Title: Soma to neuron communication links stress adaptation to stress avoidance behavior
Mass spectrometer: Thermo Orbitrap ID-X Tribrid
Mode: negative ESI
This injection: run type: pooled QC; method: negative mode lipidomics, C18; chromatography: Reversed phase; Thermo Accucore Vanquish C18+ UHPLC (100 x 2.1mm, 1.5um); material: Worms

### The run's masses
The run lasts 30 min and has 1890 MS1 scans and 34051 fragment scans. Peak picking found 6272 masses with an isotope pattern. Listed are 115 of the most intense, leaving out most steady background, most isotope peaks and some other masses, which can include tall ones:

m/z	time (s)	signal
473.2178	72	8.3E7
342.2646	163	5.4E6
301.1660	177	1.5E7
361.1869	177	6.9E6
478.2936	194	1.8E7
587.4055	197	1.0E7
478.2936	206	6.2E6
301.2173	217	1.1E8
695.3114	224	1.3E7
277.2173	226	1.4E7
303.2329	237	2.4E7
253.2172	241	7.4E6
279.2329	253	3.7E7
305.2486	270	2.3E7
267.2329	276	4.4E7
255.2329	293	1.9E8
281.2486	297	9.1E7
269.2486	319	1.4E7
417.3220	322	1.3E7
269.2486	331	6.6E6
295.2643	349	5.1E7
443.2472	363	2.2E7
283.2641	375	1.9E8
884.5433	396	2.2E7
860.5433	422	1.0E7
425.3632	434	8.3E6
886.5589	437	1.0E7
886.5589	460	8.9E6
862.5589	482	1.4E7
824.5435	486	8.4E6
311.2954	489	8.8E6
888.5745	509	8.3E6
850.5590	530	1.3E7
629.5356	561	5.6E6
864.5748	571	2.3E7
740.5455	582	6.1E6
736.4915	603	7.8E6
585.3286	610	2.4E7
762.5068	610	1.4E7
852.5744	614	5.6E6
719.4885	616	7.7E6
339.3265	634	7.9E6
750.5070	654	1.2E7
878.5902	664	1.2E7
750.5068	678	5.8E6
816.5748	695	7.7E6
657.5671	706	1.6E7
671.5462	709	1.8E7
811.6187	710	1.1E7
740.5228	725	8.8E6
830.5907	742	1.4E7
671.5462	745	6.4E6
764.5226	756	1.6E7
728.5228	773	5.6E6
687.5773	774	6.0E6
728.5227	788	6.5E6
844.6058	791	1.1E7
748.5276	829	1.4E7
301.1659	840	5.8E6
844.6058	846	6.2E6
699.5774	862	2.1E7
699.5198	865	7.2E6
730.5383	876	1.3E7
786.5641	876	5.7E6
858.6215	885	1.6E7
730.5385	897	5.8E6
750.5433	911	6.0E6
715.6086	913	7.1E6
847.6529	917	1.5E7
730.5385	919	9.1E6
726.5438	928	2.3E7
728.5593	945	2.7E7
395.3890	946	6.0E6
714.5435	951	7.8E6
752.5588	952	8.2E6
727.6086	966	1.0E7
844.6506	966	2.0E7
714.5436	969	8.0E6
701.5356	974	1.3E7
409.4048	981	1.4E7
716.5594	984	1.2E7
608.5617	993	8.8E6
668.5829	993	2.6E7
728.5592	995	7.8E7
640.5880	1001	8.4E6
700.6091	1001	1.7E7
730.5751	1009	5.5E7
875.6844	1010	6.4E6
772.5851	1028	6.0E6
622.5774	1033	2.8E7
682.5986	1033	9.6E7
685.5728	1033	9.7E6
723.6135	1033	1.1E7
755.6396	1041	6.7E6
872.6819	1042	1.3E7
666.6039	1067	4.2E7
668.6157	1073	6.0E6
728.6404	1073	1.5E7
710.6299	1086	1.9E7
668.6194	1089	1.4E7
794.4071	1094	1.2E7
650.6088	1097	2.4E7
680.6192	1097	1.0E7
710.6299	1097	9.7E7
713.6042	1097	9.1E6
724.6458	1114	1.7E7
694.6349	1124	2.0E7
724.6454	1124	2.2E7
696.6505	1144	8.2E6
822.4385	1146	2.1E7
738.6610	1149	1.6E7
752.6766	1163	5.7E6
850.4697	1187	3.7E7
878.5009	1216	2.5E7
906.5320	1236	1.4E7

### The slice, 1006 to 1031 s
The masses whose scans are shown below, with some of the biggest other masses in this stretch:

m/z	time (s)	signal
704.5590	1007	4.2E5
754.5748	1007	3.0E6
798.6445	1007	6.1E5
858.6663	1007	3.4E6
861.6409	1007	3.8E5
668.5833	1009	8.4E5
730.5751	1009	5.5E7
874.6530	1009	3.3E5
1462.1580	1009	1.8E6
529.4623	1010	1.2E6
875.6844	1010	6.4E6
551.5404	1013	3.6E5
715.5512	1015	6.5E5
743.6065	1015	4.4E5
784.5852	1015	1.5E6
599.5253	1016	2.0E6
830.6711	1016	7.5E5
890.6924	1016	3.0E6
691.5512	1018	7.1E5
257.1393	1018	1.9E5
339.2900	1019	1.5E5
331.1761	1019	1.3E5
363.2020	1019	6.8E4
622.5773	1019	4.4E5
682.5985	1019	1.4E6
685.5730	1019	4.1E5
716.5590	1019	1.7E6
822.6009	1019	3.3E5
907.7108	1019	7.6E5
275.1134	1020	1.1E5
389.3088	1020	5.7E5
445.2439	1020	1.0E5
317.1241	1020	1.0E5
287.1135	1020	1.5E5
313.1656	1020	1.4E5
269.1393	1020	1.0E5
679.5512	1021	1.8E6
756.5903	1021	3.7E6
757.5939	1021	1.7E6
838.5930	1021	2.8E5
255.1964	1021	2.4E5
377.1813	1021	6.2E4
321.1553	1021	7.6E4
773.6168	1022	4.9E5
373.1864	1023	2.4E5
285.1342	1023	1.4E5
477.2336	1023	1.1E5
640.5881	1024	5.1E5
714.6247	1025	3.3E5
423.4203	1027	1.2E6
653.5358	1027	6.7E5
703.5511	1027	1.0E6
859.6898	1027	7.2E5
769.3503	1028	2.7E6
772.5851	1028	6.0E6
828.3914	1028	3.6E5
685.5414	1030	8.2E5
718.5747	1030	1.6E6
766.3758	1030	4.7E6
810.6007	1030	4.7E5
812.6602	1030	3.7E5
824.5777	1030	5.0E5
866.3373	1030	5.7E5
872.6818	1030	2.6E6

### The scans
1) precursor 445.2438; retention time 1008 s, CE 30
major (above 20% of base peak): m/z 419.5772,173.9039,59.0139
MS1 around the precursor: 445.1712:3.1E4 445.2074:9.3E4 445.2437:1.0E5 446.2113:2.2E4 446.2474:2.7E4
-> Tentative composition C22H37O9-. A better scan would help confirm this. (p = 0.89) The spectrum may be mixed.

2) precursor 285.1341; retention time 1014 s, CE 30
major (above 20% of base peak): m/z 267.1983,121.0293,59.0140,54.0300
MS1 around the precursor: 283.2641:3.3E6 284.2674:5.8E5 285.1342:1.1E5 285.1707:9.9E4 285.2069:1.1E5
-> Assigned product ions: 121.0293 C7H5O2-, 59.0140 C2H3O2-. The ion is C14H21O6-. (p = 0.92)

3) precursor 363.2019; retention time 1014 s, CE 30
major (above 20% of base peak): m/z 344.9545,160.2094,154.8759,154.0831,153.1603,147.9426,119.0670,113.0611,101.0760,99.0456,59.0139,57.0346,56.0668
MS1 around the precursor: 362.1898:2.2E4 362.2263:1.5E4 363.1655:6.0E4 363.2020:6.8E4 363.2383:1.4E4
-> Fragments: 113.0611 C6H9O2-, 99.0456 C5H7O2-, 59.0139 C2H3O2-, 57.0346 C3H5O-. Tentative composition C17H31O8-. Some main peaks are unassigned, so the spectrum may be mixed. The spectrum may be mixed.

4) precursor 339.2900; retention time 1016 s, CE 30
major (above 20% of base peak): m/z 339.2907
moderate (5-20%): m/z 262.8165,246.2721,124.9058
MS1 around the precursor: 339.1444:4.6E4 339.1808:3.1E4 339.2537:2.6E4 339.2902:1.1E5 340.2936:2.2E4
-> Tentative composition C21H39O3-. The spectrum may be mixed.

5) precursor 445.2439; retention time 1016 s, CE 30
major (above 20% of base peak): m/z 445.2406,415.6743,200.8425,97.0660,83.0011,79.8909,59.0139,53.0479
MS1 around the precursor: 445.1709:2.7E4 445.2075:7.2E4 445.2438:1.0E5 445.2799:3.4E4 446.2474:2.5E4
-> The ion is C22H37O9-. A better scan would help confirm this. The spectrum may be mixed.

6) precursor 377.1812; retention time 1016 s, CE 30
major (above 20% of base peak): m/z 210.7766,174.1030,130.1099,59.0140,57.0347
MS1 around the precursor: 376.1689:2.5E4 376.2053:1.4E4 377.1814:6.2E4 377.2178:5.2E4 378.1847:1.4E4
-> Peaks explained: 59.0140 C2H3O2-, 57.0347 C3H5O-. Tentative composition C17H29O9-. (p = 0.64) The spectrum may be mixed.

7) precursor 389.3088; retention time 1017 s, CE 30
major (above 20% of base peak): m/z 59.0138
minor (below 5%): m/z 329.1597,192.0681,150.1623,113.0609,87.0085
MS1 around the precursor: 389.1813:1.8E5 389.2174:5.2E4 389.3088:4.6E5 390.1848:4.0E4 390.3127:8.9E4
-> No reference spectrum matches. Tentative formulas, best first: C22H45O3S-, score 0.63. If right, neutral C22H46O3S, [M-H]-.

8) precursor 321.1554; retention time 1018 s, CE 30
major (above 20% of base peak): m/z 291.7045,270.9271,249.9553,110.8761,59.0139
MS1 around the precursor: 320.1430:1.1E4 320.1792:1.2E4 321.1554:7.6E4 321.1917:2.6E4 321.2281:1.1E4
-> The ion is C14H25O8-. A better scan would help confirm this. Some main peaks are unassigned, so the spectrum may be mixed.

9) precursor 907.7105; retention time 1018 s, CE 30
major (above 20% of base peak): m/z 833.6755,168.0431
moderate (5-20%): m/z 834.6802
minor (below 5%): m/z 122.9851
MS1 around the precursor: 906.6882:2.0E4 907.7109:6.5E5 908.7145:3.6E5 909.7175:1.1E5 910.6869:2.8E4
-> C49H100N2O10P-; most likely C47H97N2O8P as [M+CH3COO]-. No structure assigned. (p = 0.75)

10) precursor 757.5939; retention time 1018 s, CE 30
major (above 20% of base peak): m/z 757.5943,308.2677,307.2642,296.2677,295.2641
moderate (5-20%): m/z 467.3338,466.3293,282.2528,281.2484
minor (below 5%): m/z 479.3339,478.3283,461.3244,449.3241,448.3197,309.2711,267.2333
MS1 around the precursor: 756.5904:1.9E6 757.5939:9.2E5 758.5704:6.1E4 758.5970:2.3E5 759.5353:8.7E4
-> [M-H]- of PE O-38:2, C43H84NO7P. What was isolated is the M+1 isotope of that ion. (p = 0.91)

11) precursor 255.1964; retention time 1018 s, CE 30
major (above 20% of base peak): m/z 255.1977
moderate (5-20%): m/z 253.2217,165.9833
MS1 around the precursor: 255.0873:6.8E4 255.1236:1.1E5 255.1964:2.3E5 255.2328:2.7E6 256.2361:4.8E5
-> Tentative composition C15H27O3-. A better scan would help confirm this. The spectrum may be mixed.

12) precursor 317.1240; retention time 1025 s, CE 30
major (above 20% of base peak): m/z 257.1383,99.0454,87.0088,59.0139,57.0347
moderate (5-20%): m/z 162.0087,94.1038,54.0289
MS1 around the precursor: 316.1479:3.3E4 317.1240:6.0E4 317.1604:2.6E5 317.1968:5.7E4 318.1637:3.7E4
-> Fragment formulas: 99.0454 C5H7O2-, 87.0088 C3H3O3-, 59.0139 C2H3O2-, 57.0347 C3H5O-. Tentative composition C14H21O8-. (p = 0.57) The spectrum may be mixed.

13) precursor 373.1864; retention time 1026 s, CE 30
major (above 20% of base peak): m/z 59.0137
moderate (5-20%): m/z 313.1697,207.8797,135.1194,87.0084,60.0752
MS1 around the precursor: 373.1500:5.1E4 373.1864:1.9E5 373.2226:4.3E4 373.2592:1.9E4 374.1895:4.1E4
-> Assigned product ions: 87.0084 C3H3O3-, 59.0137 C2H3O2-. Tentative composition C18H29O8-. (p = 0.83)

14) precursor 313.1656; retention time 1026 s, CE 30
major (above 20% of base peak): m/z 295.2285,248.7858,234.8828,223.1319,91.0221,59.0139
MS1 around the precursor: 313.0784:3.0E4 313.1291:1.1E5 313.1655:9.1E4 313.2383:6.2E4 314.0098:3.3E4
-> Tentative composition C16H25O6-. A better scan would help confirm this. The spectrum may be mixed.

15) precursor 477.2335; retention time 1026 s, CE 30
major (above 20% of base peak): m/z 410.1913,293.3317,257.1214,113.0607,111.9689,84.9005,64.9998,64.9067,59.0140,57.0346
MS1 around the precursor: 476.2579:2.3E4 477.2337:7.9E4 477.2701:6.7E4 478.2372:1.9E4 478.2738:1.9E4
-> Fragments: 113.0607 C6H9O2-, 59.0140 C2H3O2-, 57.0346 C3H5O-. Tentative composition C22H37O11-. Some main peaks are unassigned, so the spectrum may be mixed. The spectrum may be mixed.

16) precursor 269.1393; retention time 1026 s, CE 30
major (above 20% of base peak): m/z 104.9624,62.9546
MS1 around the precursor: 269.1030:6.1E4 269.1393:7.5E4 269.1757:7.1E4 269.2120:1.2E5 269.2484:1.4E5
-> Tentative composition C14H21O5-. A better scan would help confirm this. The spectrum may be mixed.

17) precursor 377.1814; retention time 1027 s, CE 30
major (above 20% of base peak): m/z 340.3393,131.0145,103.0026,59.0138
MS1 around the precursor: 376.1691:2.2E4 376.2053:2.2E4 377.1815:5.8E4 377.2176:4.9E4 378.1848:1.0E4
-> Tentative composition C17H29O9-. A better scan would help confirm this. (p = 0.71) The spectrum may be mixed.

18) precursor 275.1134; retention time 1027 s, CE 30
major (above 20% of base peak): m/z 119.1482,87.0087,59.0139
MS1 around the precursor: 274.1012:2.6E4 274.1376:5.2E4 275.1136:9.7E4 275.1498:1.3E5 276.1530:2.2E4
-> Fragments: 87.0087 C3H3O3-, 59.0139 C2H3O2-. Tentative composition C12H19O7-. (p = 0.85) The spectrum may be mixed.

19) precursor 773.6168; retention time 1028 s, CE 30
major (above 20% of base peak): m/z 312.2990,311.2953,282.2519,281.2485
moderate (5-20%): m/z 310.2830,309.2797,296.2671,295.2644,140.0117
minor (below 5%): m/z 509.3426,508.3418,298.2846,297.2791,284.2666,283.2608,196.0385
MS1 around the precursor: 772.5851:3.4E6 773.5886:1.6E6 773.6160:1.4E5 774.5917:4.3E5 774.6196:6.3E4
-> C43H86N2O7P-; most likely C43H87N2O7P as [M-H]-. No structure assigned. A better scan would help confirm this. (p = 0.85) The spectrum may be mixed.

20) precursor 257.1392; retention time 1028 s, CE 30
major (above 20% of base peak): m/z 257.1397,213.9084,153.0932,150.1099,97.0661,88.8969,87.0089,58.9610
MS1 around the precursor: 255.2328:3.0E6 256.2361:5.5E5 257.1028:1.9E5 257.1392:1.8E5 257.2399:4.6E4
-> The ion is C13H21O5-. A better scan would help confirm this. The spectrum may be mixed.

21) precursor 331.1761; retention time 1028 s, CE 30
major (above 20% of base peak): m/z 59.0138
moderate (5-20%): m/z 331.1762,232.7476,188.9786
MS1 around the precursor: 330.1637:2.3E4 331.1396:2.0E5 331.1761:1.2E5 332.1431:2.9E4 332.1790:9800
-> The ion is C16H27O7-. A better scan would help confirm this. (p = 0.96) The spectrum may be mixed.

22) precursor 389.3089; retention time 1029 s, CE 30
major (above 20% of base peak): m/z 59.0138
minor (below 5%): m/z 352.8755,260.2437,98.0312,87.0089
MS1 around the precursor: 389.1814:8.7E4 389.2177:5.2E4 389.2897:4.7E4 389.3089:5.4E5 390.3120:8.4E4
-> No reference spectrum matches. Tentative formulas, best first: C22H45O3S-, score 0.47.

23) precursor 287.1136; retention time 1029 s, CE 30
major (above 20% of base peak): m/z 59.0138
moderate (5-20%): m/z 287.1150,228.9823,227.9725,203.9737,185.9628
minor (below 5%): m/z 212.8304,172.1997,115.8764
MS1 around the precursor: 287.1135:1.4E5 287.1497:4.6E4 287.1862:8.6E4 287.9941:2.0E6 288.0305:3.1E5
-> Tentative composition C13H19O7-. This ion alone may not settle the call. (p = 0.51)

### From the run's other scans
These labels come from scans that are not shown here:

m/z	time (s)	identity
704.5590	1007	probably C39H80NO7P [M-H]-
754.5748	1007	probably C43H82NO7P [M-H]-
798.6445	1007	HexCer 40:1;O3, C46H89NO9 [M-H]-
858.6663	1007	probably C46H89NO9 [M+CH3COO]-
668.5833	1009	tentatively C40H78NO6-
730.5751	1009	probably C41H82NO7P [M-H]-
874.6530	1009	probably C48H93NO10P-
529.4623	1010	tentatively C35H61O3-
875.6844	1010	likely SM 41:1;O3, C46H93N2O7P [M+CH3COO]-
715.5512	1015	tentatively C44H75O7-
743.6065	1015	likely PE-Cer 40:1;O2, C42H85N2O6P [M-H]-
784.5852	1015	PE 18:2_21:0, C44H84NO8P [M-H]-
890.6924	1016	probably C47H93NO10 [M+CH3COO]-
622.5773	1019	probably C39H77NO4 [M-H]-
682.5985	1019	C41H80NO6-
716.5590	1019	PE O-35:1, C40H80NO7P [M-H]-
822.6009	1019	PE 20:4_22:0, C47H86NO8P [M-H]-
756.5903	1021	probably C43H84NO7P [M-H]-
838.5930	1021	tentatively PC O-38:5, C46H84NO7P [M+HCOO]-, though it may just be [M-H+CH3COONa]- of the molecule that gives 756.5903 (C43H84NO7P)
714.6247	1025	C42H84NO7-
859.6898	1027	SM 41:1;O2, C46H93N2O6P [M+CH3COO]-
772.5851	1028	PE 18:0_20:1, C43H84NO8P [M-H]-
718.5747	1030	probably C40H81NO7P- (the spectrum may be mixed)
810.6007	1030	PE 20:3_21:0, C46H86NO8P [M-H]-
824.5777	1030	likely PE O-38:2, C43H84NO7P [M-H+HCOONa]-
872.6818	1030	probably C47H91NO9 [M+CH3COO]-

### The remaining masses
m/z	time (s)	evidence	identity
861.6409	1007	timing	probably [M+NO3]- of the molecule that gives 798.6445 (HexCer 40:1;O3)
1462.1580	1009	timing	probably [2M-H]- of the molecule that gives 730.5751 (C41H82NO7P)
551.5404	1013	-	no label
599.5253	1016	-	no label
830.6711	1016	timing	probably [M-H]- of the molecule that gives 890.6924 (C47H93NO10)
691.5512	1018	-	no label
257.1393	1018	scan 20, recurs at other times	probably C13H21O5- (the spectrum may be mixed) (perhaps background, or a peak's tail)
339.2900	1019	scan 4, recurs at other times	tentatively C21H39O3- (the spectrum may be mixed) (perhaps background, or a peak's tail)
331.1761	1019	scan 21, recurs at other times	probably C16H27O7- (the spectrum may be mixed) (perhaps background, or a peak's tail)
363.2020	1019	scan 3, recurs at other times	tentatively C17H31O8- (the spectrum may be mixed) (perhaps background, or a peak's tail)
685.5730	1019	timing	probably [M+NO3]- of the molecule that gives 622.5773 (C39H77NO4)
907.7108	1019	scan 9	probably C47H97N2O8P [M+CH3COO]-
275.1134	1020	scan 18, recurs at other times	tentatively C12H19O7- (the spectrum may be mixed) (perhaps background, or a peak's tail)
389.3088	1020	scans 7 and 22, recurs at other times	no label (perhaps background, or a peak's tail)
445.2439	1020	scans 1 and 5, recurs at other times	tentatively C22H37O9- (the spectrum may be mixed) (perhaps background, or a peak's tail)
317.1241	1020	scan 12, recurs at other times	tentatively C14H21O8- (the spectrum may be mixed) (perhaps background, or a peak's tail)
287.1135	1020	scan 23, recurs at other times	tentatively C13H19O7- (perhaps background, or a peak's tail)
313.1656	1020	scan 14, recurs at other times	tentatively C16H25O6- (the spectrum may be mixed) (perhaps background, or a peak's tail)
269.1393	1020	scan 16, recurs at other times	tentatively C14H21O5- (the spectrum may be mixed) (perhaps background, or a peak's tail)
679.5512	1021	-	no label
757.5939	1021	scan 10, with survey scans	probably an isotope peak of 756.5903
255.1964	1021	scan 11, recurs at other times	tentatively C15H27O3- (the spectrum may be mixed) (perhaps background, or a peak's tail)
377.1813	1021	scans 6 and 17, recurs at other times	tentatively C17H29O9- (the spectrum may be mixed) (perhaps background, or a peak's tail)
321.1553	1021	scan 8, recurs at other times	probably C14H25O8- (the spectrum may be mixed) (perhaps background, or a peak's tail)
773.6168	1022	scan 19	probably C43H87N2O7P [M-H]- (the spectrum may be mixed)
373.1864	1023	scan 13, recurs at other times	tentatively C18H29O8- (perhaps background, or a peak's tail)
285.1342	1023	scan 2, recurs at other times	C14H21O6- (perhaps background, or a peak's tail)
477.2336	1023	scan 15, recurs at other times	tentatively C22H37O11- (the spectrum may be mixed) (perhaps background, or a peak's tail)
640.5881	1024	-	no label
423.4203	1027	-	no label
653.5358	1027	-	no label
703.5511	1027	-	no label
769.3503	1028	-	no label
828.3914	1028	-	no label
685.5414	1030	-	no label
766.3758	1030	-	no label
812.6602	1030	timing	probably [M-H]- of the molecule that gives 872.6818 (C47H91NO9)
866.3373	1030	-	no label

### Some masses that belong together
- At 1007 s, 2 masses probably come from one molecule, HexCer 40:1;O3 (C46H89NO9): 798.6445 [M-H]- and 861.6409 [M+NO3]-.
- At 1009 s, 2 masses probably come from one molecule, C41H82NO7P: 730.5751 [M-H]- and 1462.1580 [2M-H]-.
- At 1016 s, 2 masses probably come from one molecule, C47H93NO10: 890.6924 [M+CH3COO]- and 830.6711 [M-H]-.
- At 1019 s, 2 masses probably come from one molecule, C39H77NO4: 622.5773 [M-H]- and 685.5730 [M+NO3]-.
- At 1030 s, 2 masses probably come from one molecule, C47H91NO9: 872.6818 [M+CH3COO]- and 812.6602 [M-H]-.